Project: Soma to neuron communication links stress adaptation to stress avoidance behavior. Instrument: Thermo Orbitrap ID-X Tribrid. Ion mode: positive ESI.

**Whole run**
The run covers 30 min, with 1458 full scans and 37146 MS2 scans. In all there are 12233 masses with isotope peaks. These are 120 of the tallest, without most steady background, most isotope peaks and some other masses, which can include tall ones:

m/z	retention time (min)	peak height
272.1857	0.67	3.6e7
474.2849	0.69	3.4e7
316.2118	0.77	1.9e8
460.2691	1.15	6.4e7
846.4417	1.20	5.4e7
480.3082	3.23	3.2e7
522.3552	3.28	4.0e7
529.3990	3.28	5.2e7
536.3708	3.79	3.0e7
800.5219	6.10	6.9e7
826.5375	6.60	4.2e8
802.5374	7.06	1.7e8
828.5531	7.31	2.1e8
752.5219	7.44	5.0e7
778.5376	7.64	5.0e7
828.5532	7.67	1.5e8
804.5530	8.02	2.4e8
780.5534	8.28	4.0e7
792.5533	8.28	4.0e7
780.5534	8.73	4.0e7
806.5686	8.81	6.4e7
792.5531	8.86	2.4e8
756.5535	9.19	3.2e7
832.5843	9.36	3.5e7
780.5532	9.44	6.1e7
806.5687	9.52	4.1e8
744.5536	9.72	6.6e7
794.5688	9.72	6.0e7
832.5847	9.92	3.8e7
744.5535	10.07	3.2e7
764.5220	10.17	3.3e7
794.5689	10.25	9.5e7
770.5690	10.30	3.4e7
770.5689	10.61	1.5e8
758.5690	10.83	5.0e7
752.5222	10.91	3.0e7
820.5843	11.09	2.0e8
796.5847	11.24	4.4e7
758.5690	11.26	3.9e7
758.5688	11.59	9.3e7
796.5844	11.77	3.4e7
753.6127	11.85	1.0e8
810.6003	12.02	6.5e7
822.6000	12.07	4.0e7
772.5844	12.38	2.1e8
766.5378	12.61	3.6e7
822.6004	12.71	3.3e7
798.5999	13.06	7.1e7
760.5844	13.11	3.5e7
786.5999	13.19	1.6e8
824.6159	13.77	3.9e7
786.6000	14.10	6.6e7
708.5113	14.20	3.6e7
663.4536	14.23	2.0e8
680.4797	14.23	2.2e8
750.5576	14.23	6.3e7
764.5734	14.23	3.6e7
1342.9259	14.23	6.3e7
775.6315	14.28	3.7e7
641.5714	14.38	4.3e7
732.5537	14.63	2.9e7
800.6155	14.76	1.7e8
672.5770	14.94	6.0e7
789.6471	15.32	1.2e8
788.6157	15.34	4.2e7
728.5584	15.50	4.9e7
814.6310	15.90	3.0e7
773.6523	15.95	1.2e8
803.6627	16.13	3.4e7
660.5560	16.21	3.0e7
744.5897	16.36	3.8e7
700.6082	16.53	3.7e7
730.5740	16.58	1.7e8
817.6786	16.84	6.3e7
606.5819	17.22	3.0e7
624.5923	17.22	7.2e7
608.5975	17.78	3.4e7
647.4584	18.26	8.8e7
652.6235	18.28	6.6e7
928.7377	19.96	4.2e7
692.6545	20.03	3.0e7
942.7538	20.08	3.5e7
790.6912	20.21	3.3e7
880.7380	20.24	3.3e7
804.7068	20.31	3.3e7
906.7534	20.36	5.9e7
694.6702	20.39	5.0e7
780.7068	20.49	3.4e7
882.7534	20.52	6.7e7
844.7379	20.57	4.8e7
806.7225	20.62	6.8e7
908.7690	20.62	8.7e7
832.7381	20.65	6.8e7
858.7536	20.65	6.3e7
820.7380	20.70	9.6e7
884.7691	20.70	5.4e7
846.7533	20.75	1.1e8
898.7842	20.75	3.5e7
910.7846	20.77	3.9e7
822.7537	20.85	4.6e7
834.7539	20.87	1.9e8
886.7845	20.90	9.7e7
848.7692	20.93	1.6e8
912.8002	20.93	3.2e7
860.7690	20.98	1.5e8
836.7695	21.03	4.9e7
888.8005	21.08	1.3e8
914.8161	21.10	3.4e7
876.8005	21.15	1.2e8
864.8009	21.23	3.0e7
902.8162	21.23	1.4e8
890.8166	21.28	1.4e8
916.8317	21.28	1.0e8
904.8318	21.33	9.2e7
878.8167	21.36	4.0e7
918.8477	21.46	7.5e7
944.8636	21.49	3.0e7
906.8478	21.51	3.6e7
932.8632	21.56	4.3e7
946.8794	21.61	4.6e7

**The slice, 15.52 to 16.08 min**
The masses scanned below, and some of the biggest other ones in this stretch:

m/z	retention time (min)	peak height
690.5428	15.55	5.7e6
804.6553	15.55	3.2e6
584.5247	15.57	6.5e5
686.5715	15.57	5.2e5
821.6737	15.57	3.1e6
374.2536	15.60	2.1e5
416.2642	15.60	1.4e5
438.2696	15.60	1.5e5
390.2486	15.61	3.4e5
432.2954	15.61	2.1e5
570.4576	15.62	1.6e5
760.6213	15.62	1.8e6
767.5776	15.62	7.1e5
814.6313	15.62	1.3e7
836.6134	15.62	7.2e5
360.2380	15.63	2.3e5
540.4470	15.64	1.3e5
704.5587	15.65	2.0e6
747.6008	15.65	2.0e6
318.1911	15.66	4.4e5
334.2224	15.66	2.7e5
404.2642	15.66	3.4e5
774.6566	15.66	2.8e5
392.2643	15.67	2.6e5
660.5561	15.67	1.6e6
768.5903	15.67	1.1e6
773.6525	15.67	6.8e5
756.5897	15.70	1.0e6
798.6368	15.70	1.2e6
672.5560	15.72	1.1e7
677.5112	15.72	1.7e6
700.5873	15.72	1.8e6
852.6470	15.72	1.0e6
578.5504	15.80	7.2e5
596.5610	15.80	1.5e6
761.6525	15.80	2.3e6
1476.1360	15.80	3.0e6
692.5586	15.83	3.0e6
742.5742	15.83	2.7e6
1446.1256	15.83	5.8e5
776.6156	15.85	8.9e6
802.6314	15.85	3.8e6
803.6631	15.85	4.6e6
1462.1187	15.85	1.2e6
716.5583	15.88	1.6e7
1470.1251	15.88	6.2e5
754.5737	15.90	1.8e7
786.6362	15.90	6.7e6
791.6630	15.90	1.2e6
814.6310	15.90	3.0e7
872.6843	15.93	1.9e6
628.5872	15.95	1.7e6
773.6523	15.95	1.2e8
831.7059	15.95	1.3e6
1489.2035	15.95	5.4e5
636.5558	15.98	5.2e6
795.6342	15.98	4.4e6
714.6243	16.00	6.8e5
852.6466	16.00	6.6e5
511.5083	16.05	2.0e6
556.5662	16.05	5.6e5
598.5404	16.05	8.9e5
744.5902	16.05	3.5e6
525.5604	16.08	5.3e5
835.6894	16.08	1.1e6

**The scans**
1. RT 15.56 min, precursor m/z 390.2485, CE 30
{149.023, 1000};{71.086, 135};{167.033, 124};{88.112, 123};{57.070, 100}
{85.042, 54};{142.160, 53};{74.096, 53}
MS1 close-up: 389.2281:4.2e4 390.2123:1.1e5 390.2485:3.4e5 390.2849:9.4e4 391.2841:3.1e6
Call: Tentative composition C19H36NO7+. This ion alone may not settle the call.
Peak formulas, by exact mass:
  167.033 C8H7O4+
  149.023 C8H5O3+
  88.112 C5H14N+
  74.096 C4H12N+
  71.086 C5H11+
  57.070 C4H9+

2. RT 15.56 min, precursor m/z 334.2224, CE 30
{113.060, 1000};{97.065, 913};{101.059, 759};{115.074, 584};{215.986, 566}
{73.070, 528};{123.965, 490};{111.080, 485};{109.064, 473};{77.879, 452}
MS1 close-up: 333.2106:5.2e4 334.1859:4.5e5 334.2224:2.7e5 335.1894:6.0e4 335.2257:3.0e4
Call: Tentative composition C16H32NO6+. The spectrum may be mixed.
Ranked candidates for C16H28O6 [M+NH4]+:
  CCCCOC1C(C2COC(C)(C)O2)OC2OC(C)(C)OC21 0.16
  something else 0.84
Peak formulas, by exact mass:
  115.074 C6H11O2+
  113.060 C6H9O2+
  111.080 C7H11O+
  109.064 C7H9O+
  101.059 C5H9O2+
  97.065 C6H9O+

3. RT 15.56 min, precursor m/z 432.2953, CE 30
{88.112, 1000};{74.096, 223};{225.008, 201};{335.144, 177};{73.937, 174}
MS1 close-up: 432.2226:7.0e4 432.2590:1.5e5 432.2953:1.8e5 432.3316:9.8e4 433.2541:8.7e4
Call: Tentative composition C22H42NO7+. A better scan would help confirm this. The spectrum may be mixed.
Peak formulas, by exact mass:
  88.112 C5H14N+
  74.096 C4H12N+

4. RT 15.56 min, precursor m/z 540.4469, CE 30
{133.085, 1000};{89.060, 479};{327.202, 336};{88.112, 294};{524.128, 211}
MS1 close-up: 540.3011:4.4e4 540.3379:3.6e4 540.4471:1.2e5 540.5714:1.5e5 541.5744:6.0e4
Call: Tentative composition C28H62NO8+. The spectrum may be mixed.

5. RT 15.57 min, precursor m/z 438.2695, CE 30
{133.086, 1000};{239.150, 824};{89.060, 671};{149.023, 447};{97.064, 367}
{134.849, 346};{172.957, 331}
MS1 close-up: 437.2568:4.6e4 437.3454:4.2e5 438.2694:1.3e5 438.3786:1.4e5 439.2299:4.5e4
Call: Tentative composition C20H40NO9+. The call may need more than this one scan. The spectrum may be mixed.
Peak formulas, by exact mass:
  149.023 C8H5O3+
  133.086 C6H13O3+
  97.064 C6H9O+
  89.060 C4H9O2+

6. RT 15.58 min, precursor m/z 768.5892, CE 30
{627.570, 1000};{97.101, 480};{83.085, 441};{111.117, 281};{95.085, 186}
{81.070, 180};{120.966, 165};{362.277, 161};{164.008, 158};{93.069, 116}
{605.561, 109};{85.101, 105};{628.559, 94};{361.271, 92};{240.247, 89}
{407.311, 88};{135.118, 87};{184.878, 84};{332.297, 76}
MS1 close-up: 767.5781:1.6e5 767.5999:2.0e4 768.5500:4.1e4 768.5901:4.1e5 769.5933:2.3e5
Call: The ion is C44H83NO7P+. Likely class: Glycerophospholipids.
Peak formulas, by exact mass:
  627.570 C42H75O3+
  605.561 C36H78O4P+
  111.117 C8H15+
  97.101 C7H13+
  95.085 C7H11+
  93.069 C7H9+
  85.101 C6H13+
  83.085 C6H11+
  81.070 C6H9+

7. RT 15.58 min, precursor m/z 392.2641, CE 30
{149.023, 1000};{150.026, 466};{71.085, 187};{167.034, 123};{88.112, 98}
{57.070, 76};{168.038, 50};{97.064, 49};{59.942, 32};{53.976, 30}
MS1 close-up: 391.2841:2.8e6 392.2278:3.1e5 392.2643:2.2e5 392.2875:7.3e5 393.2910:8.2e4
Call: Tentative composition C19H38NO7+. This ion alone may not settle the call. The spectrum may be mixed.
Peak formulas, by exact mass:
  167.034 C8H7O4+
  149.023 C8H5O3+
  97.064 C6H9O+
  88.112 C5H14N+
  71.085 C5H11+
  57.070 C4H9+

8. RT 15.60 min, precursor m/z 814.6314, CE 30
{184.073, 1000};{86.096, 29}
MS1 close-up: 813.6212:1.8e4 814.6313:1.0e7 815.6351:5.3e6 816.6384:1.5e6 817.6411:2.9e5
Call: Likely formula C46H88NO8P ([M+H]+, ion C46H89NO8P+).
Peak formulas, by exact mass:
  184.073 C5H15NO4P+

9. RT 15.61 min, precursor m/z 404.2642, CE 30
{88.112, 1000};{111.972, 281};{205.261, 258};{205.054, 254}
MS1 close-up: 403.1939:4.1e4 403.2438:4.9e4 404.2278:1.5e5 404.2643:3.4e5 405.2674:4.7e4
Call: Tentative composition C20H38NO7+. A better scan would help confirm this.
Peak formulas, by exact mass:
  88.112 C5H14N+

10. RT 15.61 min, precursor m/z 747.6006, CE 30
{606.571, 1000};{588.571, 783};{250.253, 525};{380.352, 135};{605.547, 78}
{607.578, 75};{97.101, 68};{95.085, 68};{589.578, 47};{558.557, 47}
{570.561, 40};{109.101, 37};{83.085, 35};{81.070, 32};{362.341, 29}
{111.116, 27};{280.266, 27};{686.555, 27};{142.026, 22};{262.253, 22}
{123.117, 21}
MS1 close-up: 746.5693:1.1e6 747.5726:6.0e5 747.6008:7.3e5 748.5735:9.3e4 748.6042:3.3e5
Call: Likely formula C41H83N2O7P ([M+H]+, ion C41H84N2O7P+).
Peak formulas, by exact mass:
  588.571 C39H74NO2+
  570.561 C39H72NO+
  380.352 C24H46NO2+
  250.253 C17H32N+
  97.101 C7H13+
  95.085 C7H11+

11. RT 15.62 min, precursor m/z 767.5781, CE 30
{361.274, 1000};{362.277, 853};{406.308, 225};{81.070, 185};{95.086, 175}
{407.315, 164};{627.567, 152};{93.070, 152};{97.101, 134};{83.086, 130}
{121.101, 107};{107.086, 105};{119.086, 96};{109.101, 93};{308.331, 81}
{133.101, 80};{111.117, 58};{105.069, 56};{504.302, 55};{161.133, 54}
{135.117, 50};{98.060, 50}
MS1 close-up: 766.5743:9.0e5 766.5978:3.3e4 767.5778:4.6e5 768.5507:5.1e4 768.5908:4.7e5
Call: Tentative composition C44H81NO7P+. Likely class: Glycerophospholipids. What was isolated is the M+1 isotope of that ion.

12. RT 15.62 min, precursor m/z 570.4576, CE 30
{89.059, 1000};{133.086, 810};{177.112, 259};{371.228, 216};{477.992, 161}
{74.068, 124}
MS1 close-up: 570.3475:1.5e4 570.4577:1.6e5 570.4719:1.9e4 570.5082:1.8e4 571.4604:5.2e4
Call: Likely formula C29H60O9 ([M+NH4]+, ion C29H64NO9+).
Ranked candidates for C29H60O9 [M+NH4]+:
  CCCCCCCCCCCC(C)OCCOCCOCCOCCOCCOCCOCCOCCO 0.26
  CCCCCCCCCCCCCOCCOCCOCCOCCOCCOCCOCCOCCO 0.14
  CCCCCCCCCCC(CC)OCCOCCOCCOCCOCCOCCOCCOCCO (in silico) 0.04
  CCCCCCC(CCCCCC)OCCOCCOCCOCCOCCOCCOCCOCCO (in silico) 0.03
  something else 0.53
Peak formulas, by exact mass:
  177.112 C8H17O4+
  133.086 C6H13O3+
  89.059 C4H9O2+

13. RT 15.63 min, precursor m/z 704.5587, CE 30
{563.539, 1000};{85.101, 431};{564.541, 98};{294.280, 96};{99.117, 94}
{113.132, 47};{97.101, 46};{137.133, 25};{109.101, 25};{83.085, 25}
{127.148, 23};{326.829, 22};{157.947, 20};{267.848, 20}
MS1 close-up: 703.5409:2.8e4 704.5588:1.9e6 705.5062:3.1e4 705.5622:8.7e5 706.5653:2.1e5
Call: The ion is C39H79NO7P+.
Peak formulas, by exact mass:
  563.539 C37H71O3+
  113.132 C8H17+
  99.117 C7H15+
  97.101 C7H13+
  85.101 C6H13+

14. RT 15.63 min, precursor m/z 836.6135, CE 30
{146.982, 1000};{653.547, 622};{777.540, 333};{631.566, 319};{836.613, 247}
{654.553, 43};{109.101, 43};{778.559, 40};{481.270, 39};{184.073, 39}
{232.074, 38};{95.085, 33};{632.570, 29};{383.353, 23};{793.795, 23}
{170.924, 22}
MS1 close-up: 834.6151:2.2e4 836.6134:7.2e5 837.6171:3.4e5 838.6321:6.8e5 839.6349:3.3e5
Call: Lipid PC 38:2 (C46H88NO8P, [M+Na]+); chains and positions are not fixed. This ion alone may not settle the call.
Peak formulas, by exact mass:
  836.613 C46H88NNaO8P+ (precursor)
  777.540 C43H79NaO8P+ (C3H9N lost)
  631.566 C41H75O4+
  146.982 C2H5NaO4P+
  109.101 C8H13+

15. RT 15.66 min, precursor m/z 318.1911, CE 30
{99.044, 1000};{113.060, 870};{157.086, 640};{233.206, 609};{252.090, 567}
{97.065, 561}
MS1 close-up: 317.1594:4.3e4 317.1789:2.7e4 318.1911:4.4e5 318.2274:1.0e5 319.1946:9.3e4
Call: Likely formula C15H24O6 ([M+NH4]+, ion C15H28NO6+). A better scan would help confirm this.
Peak formulas, by exact mass:
  157.086 C8H13O3+
  113.060 C6H9O2+
  99.044 C5H7O2+
  97.065 C6H9O+

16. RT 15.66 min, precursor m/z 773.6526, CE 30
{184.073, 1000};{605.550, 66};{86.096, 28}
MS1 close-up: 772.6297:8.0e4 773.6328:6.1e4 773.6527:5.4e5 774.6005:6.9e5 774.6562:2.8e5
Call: Fragments are those of a sphingomyelin. Mass fits SM 39:1;O2, C44H89N2O6P, as [M+H]+.
Peak formulas, by exact mass:
  184.073 C5H15NO4P+

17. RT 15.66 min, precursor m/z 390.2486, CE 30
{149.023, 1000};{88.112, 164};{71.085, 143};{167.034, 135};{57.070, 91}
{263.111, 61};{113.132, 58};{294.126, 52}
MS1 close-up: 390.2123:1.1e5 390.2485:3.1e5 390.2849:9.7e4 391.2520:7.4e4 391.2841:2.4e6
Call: Tentative composition C19H36NO7+. This ion alone may not settle the call.
Peak formulas, by exact mass:
  263.111 C11H19O7+
  167.034 C8H7O4+
  149.023 C8H5O3+
  113.132 C8H17+
  88.112 C5H14N+
  71.085 C5H11+
  57.070 C4H9+

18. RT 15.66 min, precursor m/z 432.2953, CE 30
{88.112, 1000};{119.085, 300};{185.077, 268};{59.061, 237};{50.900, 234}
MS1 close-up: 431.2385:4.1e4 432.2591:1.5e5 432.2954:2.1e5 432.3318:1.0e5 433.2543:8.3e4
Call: Tentative composition C22H42NO7+. A better scan would help confirm this. The spectrum may be mixed.
Peak formulas, by exact mass:
  119.085 C9H11+
  88.112 C5H14N+

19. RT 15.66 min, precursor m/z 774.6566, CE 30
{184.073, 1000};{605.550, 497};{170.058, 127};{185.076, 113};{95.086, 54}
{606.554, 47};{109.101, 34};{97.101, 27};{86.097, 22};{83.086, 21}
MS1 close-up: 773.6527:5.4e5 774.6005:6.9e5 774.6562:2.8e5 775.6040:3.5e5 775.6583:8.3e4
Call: Probably SM 39:1;O2, C44H89N2O6P, as [M+H]+. What was isolated is the M+1 isotope of that ion. The spectrum may be mixed.

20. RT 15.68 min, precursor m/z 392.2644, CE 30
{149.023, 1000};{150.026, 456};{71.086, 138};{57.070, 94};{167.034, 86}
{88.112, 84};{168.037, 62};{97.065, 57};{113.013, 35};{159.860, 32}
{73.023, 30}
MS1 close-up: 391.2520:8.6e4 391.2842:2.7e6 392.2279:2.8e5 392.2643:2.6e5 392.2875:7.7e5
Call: Tentative composition C19H38NO7+. This ion alone may not settle the call. The spectrum may be mixed.
Peak formulas, by exact mass:
  167.034 C8H7O4+
  149.023 C8H5O3+
  97.065 C6H9O+
  88.112 C5H14N+
  71.086 C5H11+
  57.070 C4H9+

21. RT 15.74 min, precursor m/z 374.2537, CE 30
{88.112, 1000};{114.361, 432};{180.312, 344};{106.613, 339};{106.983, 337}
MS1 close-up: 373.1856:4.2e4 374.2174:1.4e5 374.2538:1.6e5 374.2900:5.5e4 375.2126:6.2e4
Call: Tentative composition C19H36NO6+. A better scan would help confirm this. Some main peaks are unassigned, so the spectrum may be mixed. The spectrum may be mixed.

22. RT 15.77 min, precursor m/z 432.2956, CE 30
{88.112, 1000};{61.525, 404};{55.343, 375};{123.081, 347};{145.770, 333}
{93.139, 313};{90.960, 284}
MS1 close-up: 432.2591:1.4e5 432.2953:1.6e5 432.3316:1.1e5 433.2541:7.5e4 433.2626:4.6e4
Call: Tentative composition C22H42NO7+. A better scan would help confirm this. Some main peaks are unassigned, so the spectrum may be mixed. The spectrum may be mixed.

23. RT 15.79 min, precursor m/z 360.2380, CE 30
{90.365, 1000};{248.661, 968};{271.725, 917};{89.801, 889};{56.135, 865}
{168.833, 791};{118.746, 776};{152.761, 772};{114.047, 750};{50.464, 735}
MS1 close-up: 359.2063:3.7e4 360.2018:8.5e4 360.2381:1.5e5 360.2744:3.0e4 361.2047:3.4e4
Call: Tentative composition C18H34NO6+. This ion alone may not settle the call. Some main peaks are unassigned, so the spectrum may be mixed.

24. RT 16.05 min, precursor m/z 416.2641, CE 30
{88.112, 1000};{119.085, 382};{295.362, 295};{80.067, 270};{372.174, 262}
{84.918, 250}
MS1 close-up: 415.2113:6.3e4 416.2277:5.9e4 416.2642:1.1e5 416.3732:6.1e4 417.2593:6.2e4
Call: Fragments with one fitting formula: 119.085 C9H11+, 88.112 C5H14N+. No formula scored well. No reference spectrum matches. The spectrum may be mixed.

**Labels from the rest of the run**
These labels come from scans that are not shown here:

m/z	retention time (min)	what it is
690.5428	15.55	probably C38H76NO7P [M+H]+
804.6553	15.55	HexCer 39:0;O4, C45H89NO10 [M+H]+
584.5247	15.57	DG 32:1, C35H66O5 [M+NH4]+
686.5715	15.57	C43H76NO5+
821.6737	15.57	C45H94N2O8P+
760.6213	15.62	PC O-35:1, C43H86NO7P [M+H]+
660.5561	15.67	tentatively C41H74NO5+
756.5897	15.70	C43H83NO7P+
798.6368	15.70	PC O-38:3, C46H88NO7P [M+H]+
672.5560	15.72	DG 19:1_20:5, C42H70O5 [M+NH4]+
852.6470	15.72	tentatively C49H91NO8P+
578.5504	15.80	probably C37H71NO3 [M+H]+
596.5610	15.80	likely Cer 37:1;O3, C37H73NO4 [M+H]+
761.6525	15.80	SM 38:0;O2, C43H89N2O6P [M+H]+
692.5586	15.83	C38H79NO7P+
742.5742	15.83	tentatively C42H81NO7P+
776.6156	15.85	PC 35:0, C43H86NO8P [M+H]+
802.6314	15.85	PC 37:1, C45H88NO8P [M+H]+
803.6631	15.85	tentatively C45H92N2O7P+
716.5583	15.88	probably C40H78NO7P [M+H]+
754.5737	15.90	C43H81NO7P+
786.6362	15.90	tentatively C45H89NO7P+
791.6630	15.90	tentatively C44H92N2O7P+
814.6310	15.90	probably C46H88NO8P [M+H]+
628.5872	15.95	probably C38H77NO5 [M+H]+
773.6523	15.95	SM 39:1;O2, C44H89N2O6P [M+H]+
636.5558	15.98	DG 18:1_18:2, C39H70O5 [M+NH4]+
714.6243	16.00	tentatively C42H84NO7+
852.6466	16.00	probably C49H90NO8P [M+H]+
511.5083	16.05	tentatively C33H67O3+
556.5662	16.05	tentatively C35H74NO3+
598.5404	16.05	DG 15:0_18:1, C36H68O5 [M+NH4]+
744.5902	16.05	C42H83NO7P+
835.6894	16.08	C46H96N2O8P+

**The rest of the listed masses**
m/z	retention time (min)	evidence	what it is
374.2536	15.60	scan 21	tentatively C19H36NO6+ (the spectrum may be mixed)
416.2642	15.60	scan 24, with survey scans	probably an isotope peak of 413.2661
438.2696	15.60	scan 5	tentatively C20H40NO9+ (the spectrum may be mixed)
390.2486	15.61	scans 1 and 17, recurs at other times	tentatively C19H36NO7+ (perhaps background, or a peak's tail)
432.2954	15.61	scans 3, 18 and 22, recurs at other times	tentatively C22H42NO7+ (the spectrum may be mixed) (perhaps background, or a peak's tail)
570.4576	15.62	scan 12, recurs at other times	probably C29H60O9 [M+NH4]+ (perhaps background, or a peak's tail)
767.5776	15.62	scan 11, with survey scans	probably an isotope peak of 766.5742
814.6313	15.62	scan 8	probably C46H88NO8P [M+H]+
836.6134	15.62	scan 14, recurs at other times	likely PC 38:2, C46H88NO8P [M+Na]+ (perhaps background, or a peak's tail)
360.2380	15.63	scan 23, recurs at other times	tentatively C18H34NO6+ (the spectrum may be mixed) (perhaps background, or a peak's tail)
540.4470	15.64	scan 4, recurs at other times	tentatively C28H62NO8+ (the spectrum may be mixed) (perhaps background, or a peak's tail)
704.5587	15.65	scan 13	C39H79NO7P+
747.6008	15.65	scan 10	probably C41H83N2O7P [M+H]+
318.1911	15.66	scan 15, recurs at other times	probably C15H24O6 [M+NH4]+ (perhaps background, or a peak's tail)
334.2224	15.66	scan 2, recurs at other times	tentatively C16H32NO6+ (the spectrum may be mixed) (perhaps background, or a peak's tail)
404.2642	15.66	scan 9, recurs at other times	tentatively C20H38NO7+ (perhaps background, or a peak's tail)
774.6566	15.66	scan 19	perhaps an isotope peak of C44H90N2O6P+
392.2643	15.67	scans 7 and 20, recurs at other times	tentatively C19H38NO7+ (the spectrum may be mixed) (perhaps background, or a peak's tail)
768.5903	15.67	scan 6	C44H83NO7P+
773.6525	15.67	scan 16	SM 39:1;O2, C44H89N2O6P [M+H]+
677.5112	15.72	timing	probably [M+Na]+ of the molecule that gives 672.5560 (DG 19:1_20:5)
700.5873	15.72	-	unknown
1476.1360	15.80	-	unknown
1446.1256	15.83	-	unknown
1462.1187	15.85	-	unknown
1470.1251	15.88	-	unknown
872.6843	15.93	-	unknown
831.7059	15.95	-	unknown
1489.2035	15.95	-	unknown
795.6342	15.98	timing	probably [M+Na]+ of the molecule that gives 773.6523 (SM 39:1;O2)
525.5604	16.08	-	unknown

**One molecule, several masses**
- At 15.72 min, 2 masses probably come from one molecule, DG 19:1_20:5 (C42H70O5): 672.5560 [M+NH4]+ and 677.5112 [M+Na]+.
- At 15.95 min, 2 masses probably come from one molecule, SM 39:1;O2 (C44H89N2O6P): 773.6523 [M+H]+ and 795.6342 [M+Na]+.